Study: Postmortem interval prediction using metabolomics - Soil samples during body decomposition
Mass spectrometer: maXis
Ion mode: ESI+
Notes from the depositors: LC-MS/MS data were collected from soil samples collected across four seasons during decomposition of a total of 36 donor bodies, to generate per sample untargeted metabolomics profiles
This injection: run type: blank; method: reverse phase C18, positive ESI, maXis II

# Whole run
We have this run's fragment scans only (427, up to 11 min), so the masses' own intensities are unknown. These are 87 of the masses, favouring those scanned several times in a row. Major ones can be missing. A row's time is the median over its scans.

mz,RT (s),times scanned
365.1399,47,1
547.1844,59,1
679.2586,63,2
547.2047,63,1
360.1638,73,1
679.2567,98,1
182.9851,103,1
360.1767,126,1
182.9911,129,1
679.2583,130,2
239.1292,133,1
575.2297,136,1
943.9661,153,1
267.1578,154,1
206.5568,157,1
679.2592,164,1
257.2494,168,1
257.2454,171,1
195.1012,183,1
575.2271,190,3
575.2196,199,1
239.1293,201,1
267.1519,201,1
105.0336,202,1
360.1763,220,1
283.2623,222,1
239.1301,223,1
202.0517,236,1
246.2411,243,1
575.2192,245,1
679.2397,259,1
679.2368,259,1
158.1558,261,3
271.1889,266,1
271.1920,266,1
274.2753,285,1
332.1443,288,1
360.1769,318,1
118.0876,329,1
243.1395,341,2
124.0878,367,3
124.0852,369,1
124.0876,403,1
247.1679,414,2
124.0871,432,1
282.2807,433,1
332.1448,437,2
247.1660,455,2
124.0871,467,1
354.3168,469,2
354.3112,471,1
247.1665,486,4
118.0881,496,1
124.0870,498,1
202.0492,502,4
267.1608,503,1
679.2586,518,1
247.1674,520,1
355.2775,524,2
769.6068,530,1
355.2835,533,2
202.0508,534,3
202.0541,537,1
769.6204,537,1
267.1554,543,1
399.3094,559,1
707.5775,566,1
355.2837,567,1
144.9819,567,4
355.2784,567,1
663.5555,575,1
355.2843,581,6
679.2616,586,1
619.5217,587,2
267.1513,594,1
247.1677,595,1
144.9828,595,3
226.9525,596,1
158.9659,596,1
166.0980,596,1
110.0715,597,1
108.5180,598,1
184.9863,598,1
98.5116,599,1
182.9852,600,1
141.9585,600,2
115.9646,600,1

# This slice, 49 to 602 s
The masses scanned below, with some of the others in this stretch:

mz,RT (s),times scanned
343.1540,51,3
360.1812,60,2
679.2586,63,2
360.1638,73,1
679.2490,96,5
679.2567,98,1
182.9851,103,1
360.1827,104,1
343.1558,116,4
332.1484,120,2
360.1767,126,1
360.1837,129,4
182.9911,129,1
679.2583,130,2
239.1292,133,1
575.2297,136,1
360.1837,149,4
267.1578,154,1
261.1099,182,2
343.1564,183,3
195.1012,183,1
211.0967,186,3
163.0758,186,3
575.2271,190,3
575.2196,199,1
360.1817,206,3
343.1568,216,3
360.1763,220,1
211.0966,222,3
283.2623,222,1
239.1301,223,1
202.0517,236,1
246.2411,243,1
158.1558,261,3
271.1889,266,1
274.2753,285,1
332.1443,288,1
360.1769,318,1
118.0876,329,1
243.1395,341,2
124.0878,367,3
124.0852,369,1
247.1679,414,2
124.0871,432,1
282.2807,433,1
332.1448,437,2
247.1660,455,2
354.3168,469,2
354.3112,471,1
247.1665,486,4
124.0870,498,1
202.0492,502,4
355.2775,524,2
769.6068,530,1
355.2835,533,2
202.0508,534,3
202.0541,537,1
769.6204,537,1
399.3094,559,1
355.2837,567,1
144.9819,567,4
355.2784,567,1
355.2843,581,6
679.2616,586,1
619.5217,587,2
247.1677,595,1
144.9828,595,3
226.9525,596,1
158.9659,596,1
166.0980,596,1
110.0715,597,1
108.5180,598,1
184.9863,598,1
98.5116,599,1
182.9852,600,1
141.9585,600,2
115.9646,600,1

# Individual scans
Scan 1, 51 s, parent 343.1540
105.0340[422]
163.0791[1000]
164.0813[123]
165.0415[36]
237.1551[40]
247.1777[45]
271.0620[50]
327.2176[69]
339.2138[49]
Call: The ion is C20H23O5+. A better scan would help confirm this. Some main peaks are unassigned, so the spectrum may be mixed.

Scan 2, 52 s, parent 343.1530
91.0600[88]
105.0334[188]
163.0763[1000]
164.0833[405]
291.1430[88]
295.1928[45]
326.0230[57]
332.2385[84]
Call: Tentatively Di(propylene glycol) dibenzoate, CC(COCC(C)OC(=O)c1ccccc1)OC(=O)c1ccccc1 (C20H22O5, [M+H]+). Class: Benzene and substituted derivatives.
Structure candidates for C20H22O5 [M+H]+, most likely first:
Di(propylene glycol) dibenzoate, CC(COCC(C)OC(=O)c1ccccc1)OC(=O)c1ccccc1 0.60
2-(2-benzoyloxypropoxy)propyl benzoate, CC(COC(=O)c1ccccc1)OCC(C)OC(=O)c1ccccc1 0.11
3-(3-benzoyloxypropoxy)propyl benzoate, O=C(OCCCOCCCOC(=O)c1ccccc1)c1ccccc1 0.10
2-(1-benzoyloxypropan-2-yloxy)propyl benzoate, CC(COC(=O)c1ccccc1)OC(C)COC(=O)c1ccccc1 0.09
other 0.10
Fragment ions:
m/z 105.0334 C7H5O+
m/z 163.0763 C10H11O2+

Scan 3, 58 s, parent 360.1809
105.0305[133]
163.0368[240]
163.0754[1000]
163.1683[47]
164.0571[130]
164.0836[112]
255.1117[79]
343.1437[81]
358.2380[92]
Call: Likely Di(propylene glycol) dibenzoate, CC(COCC(C)OC(=O)c1ccccc1)OC(=O)c1ccccc1 or a close isomer (C20H22O5, [M+NH4]+). Class: Benzene and substituted derivatives.
Structure candidates for C20H22O5 [M+NH4]+, most likely first:
Di(propylene glycol) dibenzoate, CC(COCC(C)OC(=O)c1ccccc1)OC(=O)c1ccccc1 0.50
2-(2-benzoyloxypropoxy)propyl benzoate, CC(COC(=O)c1ccccc1)OCC(C)OC(=O)c1ccccc1 0.21
2-(1-benzoyloxypropan-2-yloxy)propyl benzoate, CC(COC(=O)c1ccccc1)OC(C)COC(=O)c1ccccc1 0.11
3-(3-benzoyloxypropoxy)propyl benzoate, O=C(OCCCOCCCOC(=O)c1ccccc1)c1ccccc1 0.09
other 0.09
Fragment ions:
m/z 163.0754 C10H11O2+
m/z 164.0571 C5H10NO5+

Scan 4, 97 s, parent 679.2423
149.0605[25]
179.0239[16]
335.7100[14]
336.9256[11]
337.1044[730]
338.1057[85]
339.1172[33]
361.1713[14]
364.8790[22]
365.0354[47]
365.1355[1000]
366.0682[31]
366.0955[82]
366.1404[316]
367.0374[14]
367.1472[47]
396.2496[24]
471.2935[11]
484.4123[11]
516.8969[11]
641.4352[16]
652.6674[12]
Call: Candidate ion formulas, none certain: C29H43O18+, score 0.50. The first would be C29H42O18 as [M+H]+. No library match.

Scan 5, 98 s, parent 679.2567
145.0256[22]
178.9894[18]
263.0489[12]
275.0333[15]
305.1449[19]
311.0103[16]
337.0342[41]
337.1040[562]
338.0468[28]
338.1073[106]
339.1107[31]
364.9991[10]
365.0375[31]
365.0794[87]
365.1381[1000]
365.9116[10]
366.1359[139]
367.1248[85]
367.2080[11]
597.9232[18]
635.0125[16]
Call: Candidate ion formulas, none certain: C26H48O18P+, score 0.08. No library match.

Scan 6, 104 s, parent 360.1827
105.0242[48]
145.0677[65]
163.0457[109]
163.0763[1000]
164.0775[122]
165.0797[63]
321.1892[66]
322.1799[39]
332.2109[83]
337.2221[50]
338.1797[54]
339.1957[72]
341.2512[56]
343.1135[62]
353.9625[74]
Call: [M+NH4]+ of C20H22O5; a weak lead is Di(propylene glycol) dibenzoate, CC(COCC(C)OC(=O)c1ccccc1)OC(=O)c1ccccc1 or something close to it. A better scan would help confirm this.
Structure candidates for C20H22O5 [M+NH4]+, most likely first:
Di(propylene glycol) dibenzoate, CC(COCC(C)OC(=O)c1ccccc1)OC(=O)c1ccccc1 0.26
2-(2-benzoyloxypropoxy)propyl benzoate, CC(COC(=O)c1ccccc1)OCC(C)OC(=O)c1ccccc1 0.09
2-(1-benzoyloxypropan-2-yloxy)propyl benzoate, CC(COC(=O)c1ccccc1)OC(C)COC(=O)c1ccccc1 0.08
3-(3-benzoyloxypropoxy)propyl benzoate, O=C(OCCCOCCCOC(=O)c1ccccc1)c1ccccc1 0.06
other 0.51
Fragment ions:
m/z 163.0763 C10H11O2+

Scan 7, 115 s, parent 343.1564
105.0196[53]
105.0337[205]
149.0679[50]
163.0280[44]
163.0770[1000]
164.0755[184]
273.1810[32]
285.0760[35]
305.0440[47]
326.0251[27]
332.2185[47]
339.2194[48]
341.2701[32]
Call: Tentatively Di(propylene glycol) dibenzoate, CC(COCC(C)OC(=O)c1ccccc1)OC(=O)c1ccccc1 (C20H22O5, [M+H]+). Class: Benzene and substituted derivatives. A better scan would help confirm this.
Structure candidates for C20H22O5 [M+H]+, most likely first:
Di(propylene glycol) dibenzoate, CC(COCC(C)OC(=O)c1ccccc1)OC(=O)c1ccccc1 0.57
2-(2-benzoyloxypropoxy)propyl benzoate, CC(COC(=O)c1ccccc1)OCC(C)OC(=O)c1ccccc1 0.10
3-(3-benzoyloxypropoxy)propyl benzoate, O=C(OCCCOCCCOC(=O)c1ccccc1)c1ccccc1 0.09
2-(1-benzoyloxypropan-2-yloxy)propyl benzoate, CC(COC(=O)c1ccccc1)OC(C)COC(=O)c1ccccc1 0.08
other 0.16
Fragment ions:
m/z 105.0196 C3H5O4+
m/z 105.0337 C7H5O+
m/z 163.0770 C10H11O2+

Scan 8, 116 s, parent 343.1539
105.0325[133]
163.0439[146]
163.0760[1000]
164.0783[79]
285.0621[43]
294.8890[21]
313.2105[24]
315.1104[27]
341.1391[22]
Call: Tentatively Di(propylene glycol) dibenzoate, CC(COCC(C)OC(=O)c1ccccc1)OC(=O)c1ccccc1 (C20H22O5, [M+H]+). Class: Benzene and substituted derivatives.
Structure candidates for C20H22O5 [M+H]+, most likely first:
Di(propylene glycol) dibenzoate, CC(COCC(C)OC(=O)c1ccccc1)OC(=O)c1ccccc1 0.60
2-(2-benzoyloxypropoxy)propyl benzoate, CC(COC(=O)c1ccccc1)OCC(C)OC(=O)c1ccccc1 0.11
3-(3-benzoyloxypropoxy)propyl benzoate, O=C(OCCCOCCCOC(=O)c1ccccc1)c1ccccc1 0.10
2-(1-benzoyloxypropan-2-yloxy)propyl benzoate, CC(COC(=O)c1ccccc1)OC(C)COC(=O)c1ccccc1 0.09
other 0.10
Fragment ions:
m/z 105.0325 C7H5O+
m/z 163.0760 C10H11O2+

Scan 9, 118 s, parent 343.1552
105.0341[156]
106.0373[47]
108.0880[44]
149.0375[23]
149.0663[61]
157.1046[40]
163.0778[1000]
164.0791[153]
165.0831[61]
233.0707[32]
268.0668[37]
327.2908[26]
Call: The ion is C20H23O5+. A better scan would help confirm this. Some main peaks are unassigned, so the spectrum may be mixed.

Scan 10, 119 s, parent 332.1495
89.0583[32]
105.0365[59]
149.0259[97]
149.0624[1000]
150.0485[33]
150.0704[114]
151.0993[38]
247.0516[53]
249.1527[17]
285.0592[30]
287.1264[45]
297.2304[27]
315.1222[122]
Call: The ion is C18H22NO5+. A better scan would help confirm this. Some main peaks are unassigned, so the spectrum may be mixed.

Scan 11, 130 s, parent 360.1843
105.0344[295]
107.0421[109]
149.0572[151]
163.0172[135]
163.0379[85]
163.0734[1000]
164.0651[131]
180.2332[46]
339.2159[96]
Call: [M+NH4]+ of C20H22O5; a weak lead is Di(propylene glycol) dibenzoate, CC(COCC(C)OC(=O)c1ccccc1)OC(=O)c1ccccc1 or something close to it. Class: Benzene and substituted derivatives.
Structure candidates for C20H22O5 [M+NH4]+, most likely first:
Di(propylene glycol) dibenzoate, CC(COCC(C)OC(=O)c1ccccc1)OC(=O)c1ccccc1 0.45
2-(2-benzoyloxypropoxy)propyl benzoate, CC(COC(=O)c1ccccc1)OCC(C)OC(=O)c1ccccc1 0.16
2-(1-benzoyloxypropan-2-yloxy)propyl benzoate, CC(COC(=O)c1ccccc1)OC(C)COC(=O)c1ccccc1 0.10
3-(3-benzoyloxypropoxy)propyl benzoate, O=C(OCCCOCCCOC(=O)c1ccccc1)c1ccccc1 0.08
other 0.21
Fragment ions:
m/z 105.0344 C7H5O+
m/z 163.0379 C9H7O3+
m/z 163.0734 C10H11O2+

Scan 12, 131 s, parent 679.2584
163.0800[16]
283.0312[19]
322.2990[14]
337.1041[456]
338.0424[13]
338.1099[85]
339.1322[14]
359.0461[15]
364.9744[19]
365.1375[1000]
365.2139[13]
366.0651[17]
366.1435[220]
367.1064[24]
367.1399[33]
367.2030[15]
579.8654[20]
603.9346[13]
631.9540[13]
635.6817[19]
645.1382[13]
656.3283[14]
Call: Candidate ion formulas, none certain: C33H43O15+, score 0.38. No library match.

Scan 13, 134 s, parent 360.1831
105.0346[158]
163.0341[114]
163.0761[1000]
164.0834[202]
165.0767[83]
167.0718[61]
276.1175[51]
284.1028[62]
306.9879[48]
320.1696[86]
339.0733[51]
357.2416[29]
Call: Tentatively Di(propylene glycol) dibenzoate, CC(COCC(C)OC(=O)c1ccccc1)OC(=O)c1ccccc1 (C20H22O5, [M+NH4]+). Class: Benzene and substituted derivatives.
Structure candidates for C20H22O5 [M+NH4]+, most likely first:
Di(propylene glycol) dibenzoate, CC(COCC(C)OC(=O)c1ccccc1)OC(=O)c1ccccc1 0.60
2-(2-benzoyloxypropoxy)propyl benzoate, CC(COC(=O)c1ccccc1)OCC(C)OC(=O)c1ccccc1 0.14
2-(1-benzoyloxypropan-2-yloxy)propyl benzoate, CC(COC(=O)c1ccccc1)OC(C)COC(=O)c1ccccc1 0.06
3-(3-benzoyloxypropoxy)propyl benzoate, O=C(OCCCOCCCOC(=O)c1ccccc1)c1ccccc1 0.04
other 0.16
Fragment ions:
m/z 105.0346 C7H5O+
m/z 163.0761 C10H11O2+
m/z 165.0767 C6H13O5+
m/z 167.0718 C9H11O3+

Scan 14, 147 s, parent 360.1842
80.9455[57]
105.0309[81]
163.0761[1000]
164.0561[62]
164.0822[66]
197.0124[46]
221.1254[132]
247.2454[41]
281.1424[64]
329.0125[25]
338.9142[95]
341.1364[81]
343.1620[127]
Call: Tentatively Di(propylene glycol) dibenzoate, CC(COCC(C)OC(=O)c1ccccc1)OC(=O)c1ccccc1 (C20H22O5, [M+NH4]+). Class: Benzene and substituted derivatives.
Structure candidates for C20H22O5 [M+NH4]+, most likely first:
Di(propylene glycol) dibenzoate, CC(COCC(C)OC(=O)c1ccccc1)OC(=O)c1ccccc1 0.57
2-(2-benzoyloxypropoxy)propyl benzoate, CC(COC(=O)c1ccccc1)OCC(C)OC(=O)c1ccccc1 0.12
2-(1-benzoyloxypropan-2-yloxy)propyl benzoate, CC(COC(=O)c1ccccc1)OC(C)COC(=O)c1ccccc1 0.06
3-(3-benzoyloxypropoxy)propyl benzoate, O=C(OCCCOCCCOC(=O)c1ccccc1)c1ccccc1 0.04
other 0.21
Fragment ions:
m/z 163.0761 C10H11O2+
m/z 164.0561 C5H10NO5+

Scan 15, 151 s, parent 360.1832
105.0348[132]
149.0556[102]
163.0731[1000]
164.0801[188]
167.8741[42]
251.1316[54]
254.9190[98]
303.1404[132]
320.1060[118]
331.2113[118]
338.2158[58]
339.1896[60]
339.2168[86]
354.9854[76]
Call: Tentative composition C20H26NO5+. A better scan would help confirm this. Some main peaks are unassigned, so the spectrum may be mixed.

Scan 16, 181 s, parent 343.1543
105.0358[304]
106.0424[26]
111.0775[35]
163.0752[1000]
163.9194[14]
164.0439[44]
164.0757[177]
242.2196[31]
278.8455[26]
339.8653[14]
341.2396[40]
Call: Tentatively Di(propylene glycol) dibenzoate, CC(COCC(C)OC(=O)c1ccccc1)OC(=O)c1ccccc1 (C20H22O5, [M+H]+). A better scan would help confirm this.
Structure candidates for C20H22O5 [M+H]+, most likely first:
Di(propylene glycol) dibenzoate, CC(COCC(C)OC(=O)c1ccccc1)OC(=O)c1ccccc1 0.50
2-(2-benzoyloxypropoxy)propyl benzoate, CC(COC(=O)c1ccccc1)OCC(C)OC(=O)c1ccccc1 0.06
3-(3-benzoyloxypropoxy)propyl benzoate, O=C(OCCCOCCCOC(=O)c1ccccc1)c1ccccc1 0.04
other 0.40
Fragment ions:
m/z 163.0752 C10H11O2+

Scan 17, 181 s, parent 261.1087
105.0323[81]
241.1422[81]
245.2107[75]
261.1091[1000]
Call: The ion is C13H18NaO4+. This ion alone may not settle the call.

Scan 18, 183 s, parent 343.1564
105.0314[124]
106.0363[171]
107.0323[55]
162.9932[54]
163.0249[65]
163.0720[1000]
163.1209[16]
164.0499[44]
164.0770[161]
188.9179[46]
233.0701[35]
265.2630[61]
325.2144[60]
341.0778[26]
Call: Tentative composition C20H23O5+. A better scan would help confirm this. Some main peaks are unassigned, so the spectrum may be mixed.

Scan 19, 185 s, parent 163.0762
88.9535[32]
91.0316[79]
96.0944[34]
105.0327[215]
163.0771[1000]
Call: Tentative composition C10H11O2+.
Fragment ions:
m/z 105.0327 C7H5O+
m/z 163.0771 precursor

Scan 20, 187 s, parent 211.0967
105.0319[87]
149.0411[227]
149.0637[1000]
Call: Tentative composition C11H15O4+. Some main peaks are unassigned, so the spectrum may be mixed.

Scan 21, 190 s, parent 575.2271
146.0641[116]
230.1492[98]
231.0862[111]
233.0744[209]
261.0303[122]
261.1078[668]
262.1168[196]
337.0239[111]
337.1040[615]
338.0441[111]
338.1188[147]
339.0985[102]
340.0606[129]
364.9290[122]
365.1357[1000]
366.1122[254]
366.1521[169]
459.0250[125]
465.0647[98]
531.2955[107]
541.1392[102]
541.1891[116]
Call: C31H36NaO9+; most likely C31H36O9 as [M+Na]+. No structure assigned. A better scan would help confirm this.
Fragment ions:
m/z 261.1078 C13H18NaO4+
m/z 339.0985 C21H16NaO3+

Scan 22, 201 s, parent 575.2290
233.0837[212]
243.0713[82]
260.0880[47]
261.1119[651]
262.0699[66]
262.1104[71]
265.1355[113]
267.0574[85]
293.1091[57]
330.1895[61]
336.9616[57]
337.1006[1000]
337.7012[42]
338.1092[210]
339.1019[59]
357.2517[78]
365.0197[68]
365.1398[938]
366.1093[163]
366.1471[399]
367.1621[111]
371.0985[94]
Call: Tentative composition C31H36NaO9+. A better scan would help confirm this.
Fragment ions:
m/z 243.0713 C7H15O9+
m/z 337.1006 C18H18NaO5+

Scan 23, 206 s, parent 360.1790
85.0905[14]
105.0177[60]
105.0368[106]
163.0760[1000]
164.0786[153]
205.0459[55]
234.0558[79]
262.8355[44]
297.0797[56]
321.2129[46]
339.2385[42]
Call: Likely Di(propylene glycol) dibenzoate, CC(COCC(C)OC(=O)c1ccccc1)OC(=O)c1ccccc1 or a close isomer (C20H22O5, [M+NH4]+). Class: Benzene and substituted derivatives. A better scan would help confirm this.
Structure candidates for C20H22O5 [M+NH4]+, most likely first:
Di(propylene glycol) dibenzoate, CC(COCC(C)OC(=O)c1ccccc1)OC(=O)c1ccccc1 0.46
2-(2-benzoyloxypropoxy)propyl benzoate, CC(COC(=O)c1ccccc1)OCC(C)OC(=O)c1ccccc1 0.19
2-(1-benzoyloxypropan-2-yloxy)propyl benzoate, CC(COC(=O)c1ccccc1)OC(C)COC(=O)c1ccccc1 0.09
3-(3-benzoyloxypropoxy)propyl benzoate, O=C(OCCCOCCCOC(=O)c1ccccc1)c1ccccc1 0.08
other 0.18
Fragment ions:
m/z 105.0177 C3H5O4+
m/z 163.0760 C10H11O2+

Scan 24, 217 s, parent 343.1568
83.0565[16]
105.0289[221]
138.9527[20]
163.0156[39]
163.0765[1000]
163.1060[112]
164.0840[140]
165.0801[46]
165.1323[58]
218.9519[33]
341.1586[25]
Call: Tentatively Di(propylene glycol) dibenzoate, CC(COCC(C)OC(=O)c1ccccc1)OC(=O)c1ccccc1 (C20H22O5, [M+H]+). A better scan would help confirm this.
Structure candidates for C20H22O5 [M+H]+, most likely first:
Di(propylene glycol) dibenzoate, CC(COCC(C)OC(=O)c1ccccc1)OC(=O)c1ccccc1 0.54
2-(2-benzoyloxypropoxy)propyl benzoate, CC(COC(=O)c1ccccc1)OCC(C)OC(=O)c1ccccc1 0.05
other 0.41
Fragment ions:
m/z 163.0765 C10H11O2+

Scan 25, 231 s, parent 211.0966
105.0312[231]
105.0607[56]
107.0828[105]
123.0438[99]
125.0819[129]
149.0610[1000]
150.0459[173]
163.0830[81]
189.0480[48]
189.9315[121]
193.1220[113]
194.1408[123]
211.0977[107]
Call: Likely 2-(2-Hydroxyethoxy)ethyl benzoate, O=C(OCCOCCO)c1ccccc1 (C11H14O4, [M+H]+). Class: Benzene and substituted derivatives. A better scan would help confirm this.
Structure candidates for C11H14O4 [M+H]+, most likely first:
2-(2-Hydroxyethoxy)ethyl benzoate, O=C(OCCOCCO)c1ccccc1 0.76
other 0.24
Fragment ions:
m/z 123.0438 C7H7O2+ (*OC(=O)c1ccccc1)
m/z 149.0610 C9H9O2+ (*CCOC(=O)c1ccccc1)
m/z 211.0977 precursor

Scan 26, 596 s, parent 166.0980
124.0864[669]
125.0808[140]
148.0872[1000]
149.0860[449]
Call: C8H12N3O+; most likely C8H11N3O as [M+H]+. No structure assigned. A better scan would help confirm this.
Structure candidates for C8H11N3O [M+H]+, most likely first:
N-(2,4-diaminophenyl)acetamide, CC(=O)Nc1ccc(N)cc1N 0.04
CC(=O)Nc1ccc(C)c(N)n1 (in silico) 0.03
CC(=O)Nc1nc(N)ccc1C (in silico) 0.03
CC(=O)Nc1cc(C)cc(N)n1 (in silico) 0.03
other 0.87
Fragment ions:
m/z 124.0864 C6H10N3+
m/z 148.0872 C8H10N3+

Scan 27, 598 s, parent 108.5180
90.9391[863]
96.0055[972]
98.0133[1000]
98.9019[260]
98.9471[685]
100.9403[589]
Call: Reads as inorganic or metal-containing ion. A better scan would help confirm this.

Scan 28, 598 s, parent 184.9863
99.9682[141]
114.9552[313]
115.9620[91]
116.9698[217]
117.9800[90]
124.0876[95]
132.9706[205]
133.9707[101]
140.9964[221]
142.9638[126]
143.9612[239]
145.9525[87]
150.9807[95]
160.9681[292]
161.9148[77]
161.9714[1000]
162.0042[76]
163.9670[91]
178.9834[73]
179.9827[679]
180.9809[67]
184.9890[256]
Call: Reads as inorganic or metal-containing ion. A better scan would help confirm this.

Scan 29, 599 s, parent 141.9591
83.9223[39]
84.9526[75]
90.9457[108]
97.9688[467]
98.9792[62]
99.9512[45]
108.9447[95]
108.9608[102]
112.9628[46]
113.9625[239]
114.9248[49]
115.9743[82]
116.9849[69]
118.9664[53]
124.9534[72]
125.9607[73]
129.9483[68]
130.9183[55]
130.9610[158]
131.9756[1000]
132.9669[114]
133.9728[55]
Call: Reads as inorganic or metal-containing ion. A better scan would help confirm this.

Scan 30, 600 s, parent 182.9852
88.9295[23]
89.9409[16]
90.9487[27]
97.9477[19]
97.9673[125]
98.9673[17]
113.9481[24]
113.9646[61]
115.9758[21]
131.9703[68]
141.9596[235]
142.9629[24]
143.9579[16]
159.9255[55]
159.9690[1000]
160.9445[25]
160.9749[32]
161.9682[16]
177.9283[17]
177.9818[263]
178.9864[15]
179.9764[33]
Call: Reads as inorganic or metal-containing ion.

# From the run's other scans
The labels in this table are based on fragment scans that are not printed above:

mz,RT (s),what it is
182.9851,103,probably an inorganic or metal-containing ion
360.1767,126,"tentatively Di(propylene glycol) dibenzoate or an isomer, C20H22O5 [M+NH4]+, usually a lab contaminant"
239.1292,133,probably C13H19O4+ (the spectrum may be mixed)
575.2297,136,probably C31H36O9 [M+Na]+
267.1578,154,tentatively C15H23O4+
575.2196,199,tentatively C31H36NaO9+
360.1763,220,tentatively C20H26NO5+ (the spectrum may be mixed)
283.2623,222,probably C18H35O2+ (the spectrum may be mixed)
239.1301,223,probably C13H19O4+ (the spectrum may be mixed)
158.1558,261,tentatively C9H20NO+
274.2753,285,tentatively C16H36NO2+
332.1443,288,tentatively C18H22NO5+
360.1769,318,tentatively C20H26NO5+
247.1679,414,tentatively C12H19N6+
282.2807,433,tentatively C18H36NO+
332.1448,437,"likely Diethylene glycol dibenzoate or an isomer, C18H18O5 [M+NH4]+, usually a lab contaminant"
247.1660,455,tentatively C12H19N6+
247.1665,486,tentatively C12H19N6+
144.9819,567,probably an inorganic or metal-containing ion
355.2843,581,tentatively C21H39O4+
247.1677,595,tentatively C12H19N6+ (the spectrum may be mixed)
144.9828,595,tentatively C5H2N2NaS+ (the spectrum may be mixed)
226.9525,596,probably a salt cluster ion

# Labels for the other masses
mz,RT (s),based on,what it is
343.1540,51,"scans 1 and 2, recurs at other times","tentatively Di(propylene glycol) dibenzoate, C20H22O5 [M+H]+, usually a lab contaminant (perhaps background, or a peak's tail)"
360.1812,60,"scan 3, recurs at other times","likely Di(propylene glycol) dibenzoate or an isomer, C20H22O5 [M+NH4]+, usually a lab contaminant (perhaps background, or a peak's tail)"
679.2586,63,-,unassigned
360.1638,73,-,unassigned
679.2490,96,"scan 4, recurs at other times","unassigned (perhaps background, or a peak's tail)"
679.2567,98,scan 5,unassigned
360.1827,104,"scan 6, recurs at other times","tentatively Di(propylene glycol) dibenzoate or an isomer, C20H22O5 [M+NH4]+, usually a lab contaminant (perhaps background, or a peak's tail)"
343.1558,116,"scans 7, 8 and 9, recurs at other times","tentatively Di(propylene glycol) dibenzoate, C20H22O5 [M+H]+, usually a lab contaminant (perhaps background, or a peak's tail)"
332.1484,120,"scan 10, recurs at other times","probably C18H22NO5+ (the spectrum may be mixed) (perhaps background, or a peak's tail)"
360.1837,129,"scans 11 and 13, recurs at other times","tentatively Di(propylene glycol) dibenzoate or an isomer, C20H22O5 [M+NH4]+, usually a lab contaminant (perhaps background, or a peak's tail)"
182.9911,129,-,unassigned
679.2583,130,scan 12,unassigned
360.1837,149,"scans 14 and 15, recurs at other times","tentatively Di(propylene glycol) dibenzoate, C20H22O5 [M+NH4]+, usually a lab contaminant (perhaps background, or a peak's tail)"
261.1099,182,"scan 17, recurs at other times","probably C13H18NaO4+ (perhaps background, or a peak's tail)"
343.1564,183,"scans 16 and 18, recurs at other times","tentatively Di(propylene glycol) dibenzoate, C20H22O5 [M+H]+, usually a lab contaminant (perhaps background, or a peak's tail)"
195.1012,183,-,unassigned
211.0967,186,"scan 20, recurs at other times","tentatively C11H15O4+ (the spectrum may be mixed) (perhaps background, or a peak's tail)"
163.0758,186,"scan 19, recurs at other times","tentatively C10H11O2+ (perhaps background, or a peak's tail)"
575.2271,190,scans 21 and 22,probably C31H36O9 [M+Na]+
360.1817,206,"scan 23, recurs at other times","likely Di(propylene glycol) dibenzoate or an isomer, C20H22O5 [M+NH4]+, usually a lab contaminant (perhaps background, or a peak's tail)"
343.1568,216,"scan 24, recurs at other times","tentatively Di(propylene glycol) dibenzoate, C20H22O5 [M+H]+, usually a lab contaminant (perhaps background, or a peak's tail)"
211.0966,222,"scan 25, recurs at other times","likely 2-(2-Hydroxyethoxy)ethyl benzoate, C11H14O4 [M+H]+, usually a lab contaminant (perhaps background, or a peak's tail)"
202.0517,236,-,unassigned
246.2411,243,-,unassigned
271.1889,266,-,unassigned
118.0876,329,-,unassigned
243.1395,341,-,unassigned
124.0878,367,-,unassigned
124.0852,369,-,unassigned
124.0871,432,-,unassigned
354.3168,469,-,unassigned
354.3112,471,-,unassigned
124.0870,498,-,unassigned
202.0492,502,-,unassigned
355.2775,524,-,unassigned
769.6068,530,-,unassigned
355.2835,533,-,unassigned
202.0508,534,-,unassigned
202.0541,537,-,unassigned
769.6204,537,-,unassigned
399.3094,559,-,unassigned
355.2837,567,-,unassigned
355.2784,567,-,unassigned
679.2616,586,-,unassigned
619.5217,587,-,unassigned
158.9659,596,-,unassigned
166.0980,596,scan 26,probably C8H11N3O [M+H]+
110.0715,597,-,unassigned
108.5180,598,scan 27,probably an inorganic or metal-containing ion
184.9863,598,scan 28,probably an inorganic or metal-containing ion
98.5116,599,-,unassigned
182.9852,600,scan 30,probably an inorganic or metal-containing ion
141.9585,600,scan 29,probably an inorganic or metal-containing ion
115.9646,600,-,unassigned